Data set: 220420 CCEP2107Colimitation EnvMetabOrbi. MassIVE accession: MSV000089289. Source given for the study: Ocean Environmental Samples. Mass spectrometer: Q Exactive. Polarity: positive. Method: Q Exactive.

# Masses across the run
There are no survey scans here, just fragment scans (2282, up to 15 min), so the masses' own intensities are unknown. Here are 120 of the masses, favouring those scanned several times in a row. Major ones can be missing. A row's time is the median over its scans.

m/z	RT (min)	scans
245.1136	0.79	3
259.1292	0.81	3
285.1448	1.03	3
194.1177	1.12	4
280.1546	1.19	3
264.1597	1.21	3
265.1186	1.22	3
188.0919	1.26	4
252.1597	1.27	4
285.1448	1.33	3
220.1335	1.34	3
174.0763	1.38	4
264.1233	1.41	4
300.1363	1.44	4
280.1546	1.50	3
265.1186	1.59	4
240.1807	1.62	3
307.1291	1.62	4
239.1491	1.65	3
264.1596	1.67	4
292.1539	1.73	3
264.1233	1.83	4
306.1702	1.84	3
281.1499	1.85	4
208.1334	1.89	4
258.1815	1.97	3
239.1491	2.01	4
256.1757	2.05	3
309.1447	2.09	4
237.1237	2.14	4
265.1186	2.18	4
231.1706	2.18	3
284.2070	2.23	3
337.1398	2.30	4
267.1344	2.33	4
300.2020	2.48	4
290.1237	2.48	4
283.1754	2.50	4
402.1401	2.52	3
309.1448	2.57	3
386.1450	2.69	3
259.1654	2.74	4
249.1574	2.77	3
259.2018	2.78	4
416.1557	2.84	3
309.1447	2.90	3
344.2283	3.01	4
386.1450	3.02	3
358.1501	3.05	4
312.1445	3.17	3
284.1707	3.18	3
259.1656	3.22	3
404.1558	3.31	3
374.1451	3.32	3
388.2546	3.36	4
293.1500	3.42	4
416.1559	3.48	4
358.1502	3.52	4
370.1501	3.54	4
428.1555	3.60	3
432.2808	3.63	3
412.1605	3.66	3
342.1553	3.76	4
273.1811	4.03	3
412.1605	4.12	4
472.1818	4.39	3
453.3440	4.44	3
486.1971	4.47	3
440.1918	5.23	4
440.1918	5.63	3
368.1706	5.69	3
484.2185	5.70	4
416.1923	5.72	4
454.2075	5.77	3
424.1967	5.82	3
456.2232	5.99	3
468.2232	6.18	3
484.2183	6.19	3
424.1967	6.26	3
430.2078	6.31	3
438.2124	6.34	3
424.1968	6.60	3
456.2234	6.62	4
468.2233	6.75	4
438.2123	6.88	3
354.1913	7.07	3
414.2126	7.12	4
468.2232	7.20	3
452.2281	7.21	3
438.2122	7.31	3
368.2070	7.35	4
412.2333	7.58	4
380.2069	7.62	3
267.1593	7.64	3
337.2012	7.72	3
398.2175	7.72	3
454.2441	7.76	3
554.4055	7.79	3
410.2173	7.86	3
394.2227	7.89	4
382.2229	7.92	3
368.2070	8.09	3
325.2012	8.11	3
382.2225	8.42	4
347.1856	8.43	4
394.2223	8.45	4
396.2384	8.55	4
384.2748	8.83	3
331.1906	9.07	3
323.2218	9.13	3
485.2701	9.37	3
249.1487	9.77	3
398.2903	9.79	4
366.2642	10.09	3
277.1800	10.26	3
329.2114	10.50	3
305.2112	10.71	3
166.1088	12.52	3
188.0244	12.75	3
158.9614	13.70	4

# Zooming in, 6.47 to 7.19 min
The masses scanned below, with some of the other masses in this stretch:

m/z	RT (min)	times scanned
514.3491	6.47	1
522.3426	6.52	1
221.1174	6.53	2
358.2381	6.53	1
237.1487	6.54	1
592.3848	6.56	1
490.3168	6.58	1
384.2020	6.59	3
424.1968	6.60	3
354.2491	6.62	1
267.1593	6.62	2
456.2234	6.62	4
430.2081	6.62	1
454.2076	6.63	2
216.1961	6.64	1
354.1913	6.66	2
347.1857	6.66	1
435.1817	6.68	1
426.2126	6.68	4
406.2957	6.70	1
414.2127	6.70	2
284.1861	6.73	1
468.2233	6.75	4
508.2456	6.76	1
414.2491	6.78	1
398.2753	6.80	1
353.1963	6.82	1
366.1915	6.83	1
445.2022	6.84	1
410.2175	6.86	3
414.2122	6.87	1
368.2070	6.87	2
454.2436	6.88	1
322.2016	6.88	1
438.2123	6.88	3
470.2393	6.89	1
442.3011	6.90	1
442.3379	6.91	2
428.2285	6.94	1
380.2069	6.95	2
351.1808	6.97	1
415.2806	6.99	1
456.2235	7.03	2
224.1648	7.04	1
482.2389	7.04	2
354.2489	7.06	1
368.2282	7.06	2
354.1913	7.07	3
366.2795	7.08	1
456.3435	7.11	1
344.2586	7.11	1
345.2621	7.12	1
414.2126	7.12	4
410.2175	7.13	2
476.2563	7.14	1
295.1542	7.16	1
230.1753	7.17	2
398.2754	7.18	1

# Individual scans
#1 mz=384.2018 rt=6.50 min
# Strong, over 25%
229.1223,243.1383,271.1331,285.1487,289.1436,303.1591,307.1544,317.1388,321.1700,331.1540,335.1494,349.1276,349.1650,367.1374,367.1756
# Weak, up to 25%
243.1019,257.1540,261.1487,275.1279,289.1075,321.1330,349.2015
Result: Likely formula C19H26O7 ([M+NH4]+, ion C19H30NO7+). Confidence 0.99.
Peak assignments: m/z 243.1383 C16H19O2+; m/z 257.1540 C17H21O2+; m/z 261.1487 C16H21O3+; m/z 271.1331 C17H19O3+; m/z 275.1279 C16H19O4+; m/z 285.1487 C18H21O3+; m/z 289.1075 C16H17O5+; m/z 289.1436 C17H21O4+; m/z 303.1591 C18H23O4+; m/z 307.1544 C17H23O5+ loss of C2H7NO2; m/z 317.1388 C18H21O5+; m/z 321.1330 C17H21O6+; m/z 321.1700 C18H25O5+ loss of CH5NO2; m/z 331.1540 C19H23O5+ loss of 2 H2O + NH3; m/z 335.1494 C18H23O6+; m/z 349.1650 C19H25O6+ loss of H2O + NH3; m/z 367.1756 C19H27O7+ loss of NH3

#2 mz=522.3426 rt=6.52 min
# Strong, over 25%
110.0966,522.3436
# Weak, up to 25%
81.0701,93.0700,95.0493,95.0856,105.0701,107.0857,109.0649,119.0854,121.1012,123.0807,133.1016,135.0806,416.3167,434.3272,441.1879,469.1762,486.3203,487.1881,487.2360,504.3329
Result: Ion formula probably C29H48NO7+. Confidence 0.82.
Peak assignments: m/z 81.0701 C6H9+; m/z 93.0700 C7H9+; m/z 95.0493 C6H7O+; m/z 95.0856 C7H11+; m/z 105.0701 C8H9+; m/z 107.0857 C8H11+; m/z 109.0649 C7H9O+; m/z 110.0966 C7H12N+; m/z 119.0854 C9H11+; m/z 121.1012 C9H13+; m/z 123.0807 C8H11O+; m/z 135.0806 C9H11O+; m/z 416.3167 C26H42NO3+; m/z 434.3272 C26H44NO4+ loss of C3H4O3; m/z 504.3329 C29H46NO6+ loss of H2O; m/z 522.3436 precursor

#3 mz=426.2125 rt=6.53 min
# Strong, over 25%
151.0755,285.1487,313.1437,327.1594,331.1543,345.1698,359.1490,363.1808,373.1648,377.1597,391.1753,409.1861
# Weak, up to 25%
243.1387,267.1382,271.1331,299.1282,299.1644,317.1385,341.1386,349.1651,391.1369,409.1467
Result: Likely formula C21H28O8 ([M+NH4]+, ion C21H32NO8+). Confidence 0.94.
Peak assignments: m/z 151.0755 C9H11O2+; m/z 243.1387 C16H19O2+; m/z 267.1382 C18H19O2+; m/z 285.1487 C18H21O3+; m/z 299.1282 C18H19O4+; m/z 299.1644 C19H23O3+; m/z 313.1437 C19H21O4+; m/z 317.1385 C18H21O5+; m/z 327.1594 C20H23O4+; m/z 331.1543 C19H23O5+; m/z 341.1386 C20H21O5+; m/z 345.1698 C20H25O5+; m/z 349.1651 C19H25O6+ loss of C2H7NO2; m/z 359.1490 C20H23O6+; m/z 363.1808 C20H27O6+ loss of CH5NO2; m/z 373.1648 C21H25O6+ loss of 2 H2O + NH3; m/z 377.1597 C20H25O7+; m/z 391.1753 C21H27O7+ loss of H2O + NH3; m/z 409.1861 C21H29O8+ loss of NH3

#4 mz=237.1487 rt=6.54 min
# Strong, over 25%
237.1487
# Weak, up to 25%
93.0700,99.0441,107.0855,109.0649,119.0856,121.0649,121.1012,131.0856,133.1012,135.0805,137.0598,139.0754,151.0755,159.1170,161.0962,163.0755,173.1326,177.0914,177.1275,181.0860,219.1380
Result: Likely formula C14H20O3 ([M+H]+, ion C14H21O3+). Confidence 0.90.
Peak assignments: m/z 93.0700 C7H9+; m/z 99.0441 C5H7O2+; m/z 107.0855 C8H11+; m/z 109.0649 C7H9O+; m/z 119.0856 C9H11+; m/z 121.0649 C8H9O+; m/z 121.1012 C9H13+; m/z 131.0856 C10H11+; m/z 135.0805 C9H11O+; m/z 137.0598 C8H9O2+; m/z 139.0754 C8H11O2+ loss of C6H10O; m/z 151.0755 C9H11O2+ loss of C5H10O; m/z 159.1170 C12H15+ loss of C2H6O3; m/z 161.0962 C11H13O+ loss of C3H8O2; m/z 163.0755 C10H11O2+ loss of C4H10O; m/z 173.1326 C13H17+ loss of CH2O2 + H2O; m/z 177.0914 C11H13O2+ loss of C3H8O; m/z 177.1275 C12H17O+ loss of C2H4O2; m/z 181.0860 C10H13O3+ loss of C4H8; m/z 219.1380 C14H19O2+ loss of H2O; m/z 237.1487 precursor

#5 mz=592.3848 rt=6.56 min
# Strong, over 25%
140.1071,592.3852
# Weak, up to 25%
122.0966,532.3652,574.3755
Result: Ion formula C33H54NO8+; adduct and structure open. Confidence 0.91.
Peak assignments: m/z 122.0966 C8H12N+; m/z 140.1071 C8H14NO+; m/z 532.3652 C31H50NO6+ loss of C2H4O2; m/z 574.3755 C33H52NO7+ loss of H2O; m/z 592.3852 precursor

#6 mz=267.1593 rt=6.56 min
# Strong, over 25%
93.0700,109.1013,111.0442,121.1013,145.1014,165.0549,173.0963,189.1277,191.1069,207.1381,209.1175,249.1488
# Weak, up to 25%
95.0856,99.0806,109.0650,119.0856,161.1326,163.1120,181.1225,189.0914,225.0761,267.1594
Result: Ion formula C15H23O4+; adduct and structure open. Confidence 1.00.
Peak assignments: m/z 93.0700 C7H9+; m/z 95.0856 C7H11+; m/z 99.0806 C6H11O+; m/z 109.0650 C7H9O+; m/z 109.1013 C8H13+; m/z 111.0442 C6H7O2+; m/z 119.0856 C9H11+; m/z 121.1013 C9H13+; m/z 145.1014 C11H13+; m/z 161.1326 C12H17+; m/z 163.1120 C11H15O+; m/z 165.0549 C9H9O3+; m/z 173.0963 C12H13O+; m/z 181.1225 C11H17O2+ loss of C4H6O2; m/z 189.0914 C12H13O2+; m/z 189.1277 C13H17O+ loss of C2H6O3; m/z 191.1069 C12H15O2+ loss of C3H8O2; m/z 207.1381 C13H19O2+ loss of C2H4O2; m/z 209.1175 C12H17O3+ loss of C3H6O; m/z 249.1488 C15H21O3+ loss of H2O; m/z 267.1594 precursor

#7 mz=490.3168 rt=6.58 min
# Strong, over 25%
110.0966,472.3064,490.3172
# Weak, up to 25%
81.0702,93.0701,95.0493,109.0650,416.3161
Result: Ion formula C28H44NO6+; adduct and structure open. Confidence 1.00.
Peak assignments: m/z 93.0701 C7H9+; m/z 110.0966 C7H12N+; m/z 416.3161 C26H42NO3+ loss of C2H2O3; m/z 472.3064 C28H42NO5+ loss of H2O; m/z 490.3172 precursor

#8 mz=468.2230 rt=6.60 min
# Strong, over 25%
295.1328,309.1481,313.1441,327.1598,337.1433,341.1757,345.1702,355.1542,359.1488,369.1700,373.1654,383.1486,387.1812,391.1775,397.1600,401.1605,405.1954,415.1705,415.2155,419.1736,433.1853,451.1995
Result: Likely formula C23H30O9 ([M+NH4]+, ion C23H34NO9+). Confidence 0.95.
Peak assignments: m/z 309.1481 C20H21O3+; m/z 327.1598 C20H23O4+; m/z 337.1433 C21H21O4+; m/z 341.1757 C21H25O4+; m/z 345.1702 C20H25O5+; m/z 355.1542 C21H23O5+; m/z 359.1488 C20H23O6+; m/z 369.1700 C22H25O5+; m/z 373.1654 C21H25O6+; m/z 383.1486 C22H23O6+; m/z 387.1812 C22H27O6+; m/z 401.1605 C22H25O7+; m/z 433.1853 C23H29O8+ loss of H2O + NH3

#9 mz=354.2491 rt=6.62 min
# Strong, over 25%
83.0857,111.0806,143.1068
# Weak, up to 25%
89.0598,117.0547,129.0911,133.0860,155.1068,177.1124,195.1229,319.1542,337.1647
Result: Likely formula C16H32O7 ([M+NH4]+, ion C16H36NO7+). Confidence 0.98.
Peak assignments: m/z 83.0857 C6H11+; m/z 89.0598 C4H9O2+; m/z 111.0806 C7H11O+; m/z 117.0547 C5H9O3+; m/z 143.1068 C8H15O2+; m/z 155.1068 C9H15O2+; m/z 195.1229 C8H19O5+

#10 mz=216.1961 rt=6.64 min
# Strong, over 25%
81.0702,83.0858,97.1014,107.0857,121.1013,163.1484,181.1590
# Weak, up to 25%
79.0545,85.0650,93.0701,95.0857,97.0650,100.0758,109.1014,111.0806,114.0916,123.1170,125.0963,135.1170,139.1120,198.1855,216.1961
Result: Ion formula C12H26NO2+; adduct and structure open. Confidence 1.00.
Peak assignments: m/z 79.0545 C6H7+; m/z 81.0702 C6H9+; m/z 83.0858 C6H11+; m/z 85.0650 C5H9O+; m/z 93.0701 C7H9+; m/z 95.0857 C7H11+; m/z 97.0650 C6H9O+; m/z 97.1014 C7H13+; m/z 100.0758 C5H10NO+; m/z 107.0857 C8H11+; m/z 109.1014 C8H13+; m/z 111.0806 C7H11O+; m/z 114.0916 C6H12NO+; m/z 121.1013 C9H13+; m/z 123.1170 C9H15+; m/z 135.1170 C10H15+; m/z 139.1120 C9H15O+; m/z 163.1484 C12H19+ loss of 2 H2O + NH3; m/z 181.1590 C12H21O+ loss of H2O + NH3; m/z 198.1855 C12H24NO+ loss of H2O; m/z 216.1961 precursor

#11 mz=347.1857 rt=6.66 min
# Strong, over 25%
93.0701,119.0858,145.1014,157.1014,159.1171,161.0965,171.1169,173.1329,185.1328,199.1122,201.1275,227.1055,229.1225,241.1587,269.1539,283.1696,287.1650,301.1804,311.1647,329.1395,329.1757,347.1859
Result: Ion formula C20H27O5+; adduct and structure open. Confidence 1.00.
Peak assignments: m/z 93.0701 C7H9+; m/z 119.0858 C9H11+; m/z 145.1014 C11H13+; m/z 157.1014 C12H13+; m/z 159.1171 C12H15+; m/z 161.0965 C11H13O+; m/z 171.1169 C13H15+; m/z 173.1329 C13H17+; m/z 185.1328 C14H17+; m/z 199.1122 C14H15O+; m/z 201.1275 C14H17O+; m/z 229.1225 C15H17O2+; m/z 241.1587 C17H21O+; m/z 269.1539 C18H21O2+ loss of C2H6O3; m/z 283.1696 C19H23O2+ loss of CH2O2 + H2O; m/z 287.1650 C18H23O3+ loss of C2H4O2; m/z 301.1804 C19H25O3+ loss of CH2O2; m/z 311.1647 C20H23O3+ loss of 2 H2O; m/z 329.1757 C20H25O4+ loss of H2O; m/z 347.1859 precursor

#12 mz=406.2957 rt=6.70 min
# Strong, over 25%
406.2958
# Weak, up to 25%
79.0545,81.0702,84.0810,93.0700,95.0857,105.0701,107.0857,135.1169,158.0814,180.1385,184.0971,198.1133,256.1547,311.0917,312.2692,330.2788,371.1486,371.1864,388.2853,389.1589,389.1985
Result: Ion formula C24H40NO4+; adduct and structure open. Confidence 1.00.
Peak assignments: m/z 79.0545 C6H7+; m/z 81.0702 C6H9+; m/z 84.0810 C5H10N+; m/z 93.0700 C7H9+; m/z 95.0857 C7H11+; m/z 105.0701 C8H9+; m/z 107.0857 C8H11+; m/z 135.1169 C10H15+; m/z 158.0814 C7H12NO3+; m/z 180.1385 C11H18NO+; m/z 184.0971 C9H14NO3+; m/z 198.1133 C10H16NO3+; m/z 256.1547 C13H22NO4+; m/z 312.2692 C22H34N+ loss of C2H6O4; m/z 330.2788 C22H36NO+ loss of C2H4O3; m/z 388.2853 C24H38NO3+ loss of H2O; m/z 406.2958 precursor

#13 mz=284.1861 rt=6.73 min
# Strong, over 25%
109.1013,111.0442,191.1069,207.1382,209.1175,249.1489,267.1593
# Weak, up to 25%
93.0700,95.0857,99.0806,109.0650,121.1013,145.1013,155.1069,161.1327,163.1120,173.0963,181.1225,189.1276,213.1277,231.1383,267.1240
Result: Likely formula C15H22O4 ([M+NH4]+, ion C15H26NO4+). Confidence 1.00.
Peak assignments: m/z 93.0700 C7H9+; m/z 95.0857 C7H11+; m/z 99.0806 C6H11O+; m/z 109.0650 C7H9O+; m/z 109.1013 C8H13+; m/z 111.0442 C6H7O2+; m/z 121.1013 C9H13+; m/z 145.1013 C11H13+; m/z 155.1069 C9H15O2+; m/z 161.1327 C12H17+; m/z 163.1120 C11H15O+; m/z 173.0963 C12H13O+; m/z 181.1225 C11H17O2+; m/z 189.1276 C13H17O+; m/z 191.1069 C12H15O2+; m/z 207.1382 C13H19O2+ loss of C2H7NO2; m/z 209.1175 C12H17O3+ loss of C3H9NO; m/z 213.1277 C15H17O+; m/z 231.1383 C15H19O2+ loss of 2 H2O + NH3; m/z 249.1489 C15H21O3+ loss of H2O + NH3; m/z 267.1593 C15H23O4+ loss of NH3

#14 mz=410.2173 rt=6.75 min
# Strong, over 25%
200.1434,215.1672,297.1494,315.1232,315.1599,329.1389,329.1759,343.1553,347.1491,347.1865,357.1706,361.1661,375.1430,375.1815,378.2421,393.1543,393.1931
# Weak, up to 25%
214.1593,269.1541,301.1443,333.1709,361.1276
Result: Ion formula C21H32NO7+; adduct and structure open. Confidence 0.91.
Peak assignments: m/z 200.1434 C14H18N+; m/z 214.1593 C15H20N+; m/z 215.1672 C15H21N+•; m/z 269.1541 C18H21O2+; m/z 297.1494 C19H21O3+; m/z 301.1443 C18H21O4+; m/z 315.1232 C18H19O5+; m/z 315.1599 C19H23O4+; m/z 329.1389 C19H21O5+; m/z 329.1759 C20H25O4+; m/z 333.1709 C19H25O5+ loss of C2H7NO2; m/z 343.1553 C20H23O5+; m/z 347.1491 C19H23O6+; m/z 347.1865 C20H27O5+ loss of CH5NO2; m/z 357.1706 C21H25O5+ loss of 2 H2O + NH3; m/z 375.1815 C21H27O6+ loss of H2O + NH3

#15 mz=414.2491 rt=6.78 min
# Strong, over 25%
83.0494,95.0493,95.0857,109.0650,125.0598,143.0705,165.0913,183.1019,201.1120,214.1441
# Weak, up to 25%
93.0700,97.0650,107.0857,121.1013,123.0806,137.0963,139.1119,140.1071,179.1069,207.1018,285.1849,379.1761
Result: Likely formula C21H35NO7 ([M+H]+, ion C21H36NO7+). Confidence 0.90.
Peak assignments: m/z 83.0494 C5H7O+; m/z 93.0700 C7H9+; m/z 95.0493 C6H7O+; m/z 95.0857 C7H11+; m/z 97.0650 C6H9O+; m/z 107.0857 C8H11+; m/z 109.0650 C7H9O+; m/z 121.1013 C9H13+; m/z 123.0806 C8H11O+; m/z 125.0598 C7H9O2+; m/z 137.0963 C9H13O+; m/z 139.1119 C9H15O+; m/z 140.1071 C8H14NO+; m/z 143.0705 C7H11O3+; m/z 165.0913 C10H13O2+; m/z 179.1069 C11H15O2+; m/z 183.1019 C10H15O3+; m/z 201.1120 C10H17O4+; m/z 207.1018 C12H15O3+; m/z 214.1441 C11H20NO3+; m/z 285.1849 C19H25O2+

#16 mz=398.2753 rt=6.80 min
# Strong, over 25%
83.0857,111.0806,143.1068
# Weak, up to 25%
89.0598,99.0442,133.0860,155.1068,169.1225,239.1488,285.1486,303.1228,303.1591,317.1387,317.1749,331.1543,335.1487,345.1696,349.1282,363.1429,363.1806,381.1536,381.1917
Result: Likely formula C18H36O8 ([M+NH4]+, ion C18H40NO8+). Confidence 0.99.
Peak assignments: m/z 83.0857 C6H11+; m/z 89.0598 C4H9O2+; m/z 99.0442 C5H7O2+; m/z 111.0806 C7H11O+; m/z 143.1068 C8H15O2+; m/z 155.1068 C9H15O2+; m/z 169.1225 C10H17O2+; m/z 239.1488 C10H23O6+

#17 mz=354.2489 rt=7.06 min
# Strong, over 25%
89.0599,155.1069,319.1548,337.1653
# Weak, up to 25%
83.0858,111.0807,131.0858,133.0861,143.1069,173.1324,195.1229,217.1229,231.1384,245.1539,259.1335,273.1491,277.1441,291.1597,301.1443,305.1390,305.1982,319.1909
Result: Likely formula C16H32O7 ([M+NH4]+, ion C16H36NO7+). Much of the strong signal is not assigned to this ion.

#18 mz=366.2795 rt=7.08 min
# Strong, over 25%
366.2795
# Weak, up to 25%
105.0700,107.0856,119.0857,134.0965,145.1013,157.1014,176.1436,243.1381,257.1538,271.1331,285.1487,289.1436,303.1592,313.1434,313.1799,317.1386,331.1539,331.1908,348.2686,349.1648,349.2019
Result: Precursor loses H2O to 348.2686. Small ions: 157.1014 C12H13+, 145.1013 C11H13+, 134.0965 C9H12N+, 119.0857 C9H11+, 107.0856 C8H11+, 105.0700 C8H9+.

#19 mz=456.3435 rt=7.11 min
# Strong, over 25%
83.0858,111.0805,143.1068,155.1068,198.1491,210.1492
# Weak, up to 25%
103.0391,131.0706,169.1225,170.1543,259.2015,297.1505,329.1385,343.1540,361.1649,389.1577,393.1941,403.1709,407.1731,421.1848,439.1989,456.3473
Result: Likely formula C24H45N3O5 ([M+H]+, ion C24H46N3O5+). This scan alone may not settle the call. Confidence 0.91.
Peak assignments: m/z 83.0858 C6H11+; m/z 103.0391 C4H7O3+; m/z 111.0805 C7H11O+; m/z 131.0706 C6H11O3+; m/z 143.1068 C8H15O2+; m/z 155.1068 C9H15O2+; m/z 169.1225 C10H17O2+; m/z 170.1543 C10H20NO+; m/z 198.1491 C11H20NO2+; m/z 210.1492 C12H20NO2+; m/z 259.2015 C13H27N2O3+; m/z 456.3473 precursor

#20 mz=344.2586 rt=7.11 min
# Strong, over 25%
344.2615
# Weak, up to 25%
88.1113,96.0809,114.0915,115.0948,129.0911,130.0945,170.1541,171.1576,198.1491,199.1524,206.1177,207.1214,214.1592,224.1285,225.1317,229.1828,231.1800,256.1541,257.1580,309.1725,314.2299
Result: Small ions: 170.1541 C10H20NO+, 129.0911 C7H13O2+, 114.0915 C6H12NO+, 96.0809 C6H10N+.

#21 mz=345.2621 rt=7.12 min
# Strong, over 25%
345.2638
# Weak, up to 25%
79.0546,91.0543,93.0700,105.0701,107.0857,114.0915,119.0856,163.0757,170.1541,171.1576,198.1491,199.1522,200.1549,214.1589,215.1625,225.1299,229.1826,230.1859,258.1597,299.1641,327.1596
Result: Likely formula C22H33NO2 ([M+H]+, ion C22H34NO2+). The selected precursor is its M+1 isotope peak. Confidence 0.79.

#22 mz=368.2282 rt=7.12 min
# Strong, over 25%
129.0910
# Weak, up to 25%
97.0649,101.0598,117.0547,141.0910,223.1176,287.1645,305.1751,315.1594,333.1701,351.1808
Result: Likely formula C16H30O8 ([M+NH4]+, ion C16H34NO8+). Confidence 0.93.
Peak assignments: m/z 97.0649 C6H9O+; m/z 101.0598 C5H9O2+; m/z 117.0547 C5H9O3+; m/z 129.0910 C7H13O2+; m/z 141.0910 C8H13O2+; m/z 223.1176 C9H19O6+

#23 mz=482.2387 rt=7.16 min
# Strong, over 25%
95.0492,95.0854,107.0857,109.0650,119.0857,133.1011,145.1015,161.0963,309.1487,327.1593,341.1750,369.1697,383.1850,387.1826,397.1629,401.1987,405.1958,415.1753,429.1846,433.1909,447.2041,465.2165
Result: Likely formula C24H32O9 ([M+NH4]+, ion C24H36NO9+). Confidence 0.90.
Peak assignments: m/z 95.0492 C6H7O+; m/z 95.0854 C7H11+; m/z 107.0857 C8H11+; m/z 109.0650 C7H9O+; m/z 119.0857 C9H11+; m/z 145.1015 C11H13+; m/z 161.0963 C11H13O+; m/z 341.1750 C21H25O4+; m/z 369.1697 C22H25O5+; m/z 383.1850 C23H27O5+; m/z 415.1753 C23H27O7+

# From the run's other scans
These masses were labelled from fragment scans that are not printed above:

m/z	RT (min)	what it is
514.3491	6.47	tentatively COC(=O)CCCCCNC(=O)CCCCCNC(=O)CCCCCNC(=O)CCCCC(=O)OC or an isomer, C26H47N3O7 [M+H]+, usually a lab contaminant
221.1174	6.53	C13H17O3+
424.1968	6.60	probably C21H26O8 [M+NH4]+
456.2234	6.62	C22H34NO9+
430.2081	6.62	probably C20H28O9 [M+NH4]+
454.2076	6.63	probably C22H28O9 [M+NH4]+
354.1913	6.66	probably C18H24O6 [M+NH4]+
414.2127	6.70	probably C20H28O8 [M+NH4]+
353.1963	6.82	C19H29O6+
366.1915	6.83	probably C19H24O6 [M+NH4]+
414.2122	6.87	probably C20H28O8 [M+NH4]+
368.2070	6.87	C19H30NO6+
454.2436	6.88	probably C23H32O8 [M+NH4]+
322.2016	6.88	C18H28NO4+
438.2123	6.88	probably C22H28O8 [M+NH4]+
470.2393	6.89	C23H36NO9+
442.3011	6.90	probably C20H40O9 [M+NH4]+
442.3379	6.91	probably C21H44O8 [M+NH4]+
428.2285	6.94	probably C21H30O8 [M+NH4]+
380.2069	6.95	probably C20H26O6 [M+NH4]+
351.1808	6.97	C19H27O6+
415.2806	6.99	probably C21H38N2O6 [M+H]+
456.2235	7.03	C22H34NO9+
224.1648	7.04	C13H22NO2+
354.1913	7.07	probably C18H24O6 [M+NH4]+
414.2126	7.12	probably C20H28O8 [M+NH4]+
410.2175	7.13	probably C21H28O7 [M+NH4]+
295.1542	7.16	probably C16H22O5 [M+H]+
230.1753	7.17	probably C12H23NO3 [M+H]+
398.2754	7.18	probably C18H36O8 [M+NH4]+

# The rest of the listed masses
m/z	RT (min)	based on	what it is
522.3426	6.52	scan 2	tentatively C29H48NO7+
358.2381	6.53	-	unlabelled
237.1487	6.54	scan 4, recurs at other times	probably C14H20O3 [M+H]+ (perhaps background, or a peak's tail)
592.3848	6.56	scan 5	C33H54NO8+
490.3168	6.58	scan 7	C28H44NO6+
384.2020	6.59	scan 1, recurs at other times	probably C19H26O7 [M+NH4]+ (perhaps background, or a peak's tail)
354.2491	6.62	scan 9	probably C16H32O7 [M+NH4]+
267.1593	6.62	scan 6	C15H23O4+
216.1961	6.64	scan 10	C12H26NO2+
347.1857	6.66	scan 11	C20H27O5+
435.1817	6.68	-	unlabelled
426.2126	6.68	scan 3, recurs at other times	probably C21H28O8 [M+NH4]+ (perhaps background, or a peak's tail)
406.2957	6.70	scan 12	C24H40NO4+
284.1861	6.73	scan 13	probably C15H22O4 [M+NH4]+
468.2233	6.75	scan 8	probably C23H30O9 [M+NH4]+
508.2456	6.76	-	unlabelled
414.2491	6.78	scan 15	probably C21H35NO7 [M+H]+
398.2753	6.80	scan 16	probably C18H36O8 [M+NH4]+
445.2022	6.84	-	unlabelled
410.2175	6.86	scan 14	C21H32NO7+
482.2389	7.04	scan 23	probably C24H32O9 [M+NH4]+
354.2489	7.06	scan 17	probably C16H32O7 [M+NH4]+ (the spectrum may be mixed)
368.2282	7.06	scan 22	probably C16H30O8 [M+NH4]+
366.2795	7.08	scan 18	unlabelled
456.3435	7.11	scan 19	probably C24H45N3O5 [M+H]+
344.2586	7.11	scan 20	unlabelled
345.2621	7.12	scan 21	perhaps an isotope peak of C22H34NO2+
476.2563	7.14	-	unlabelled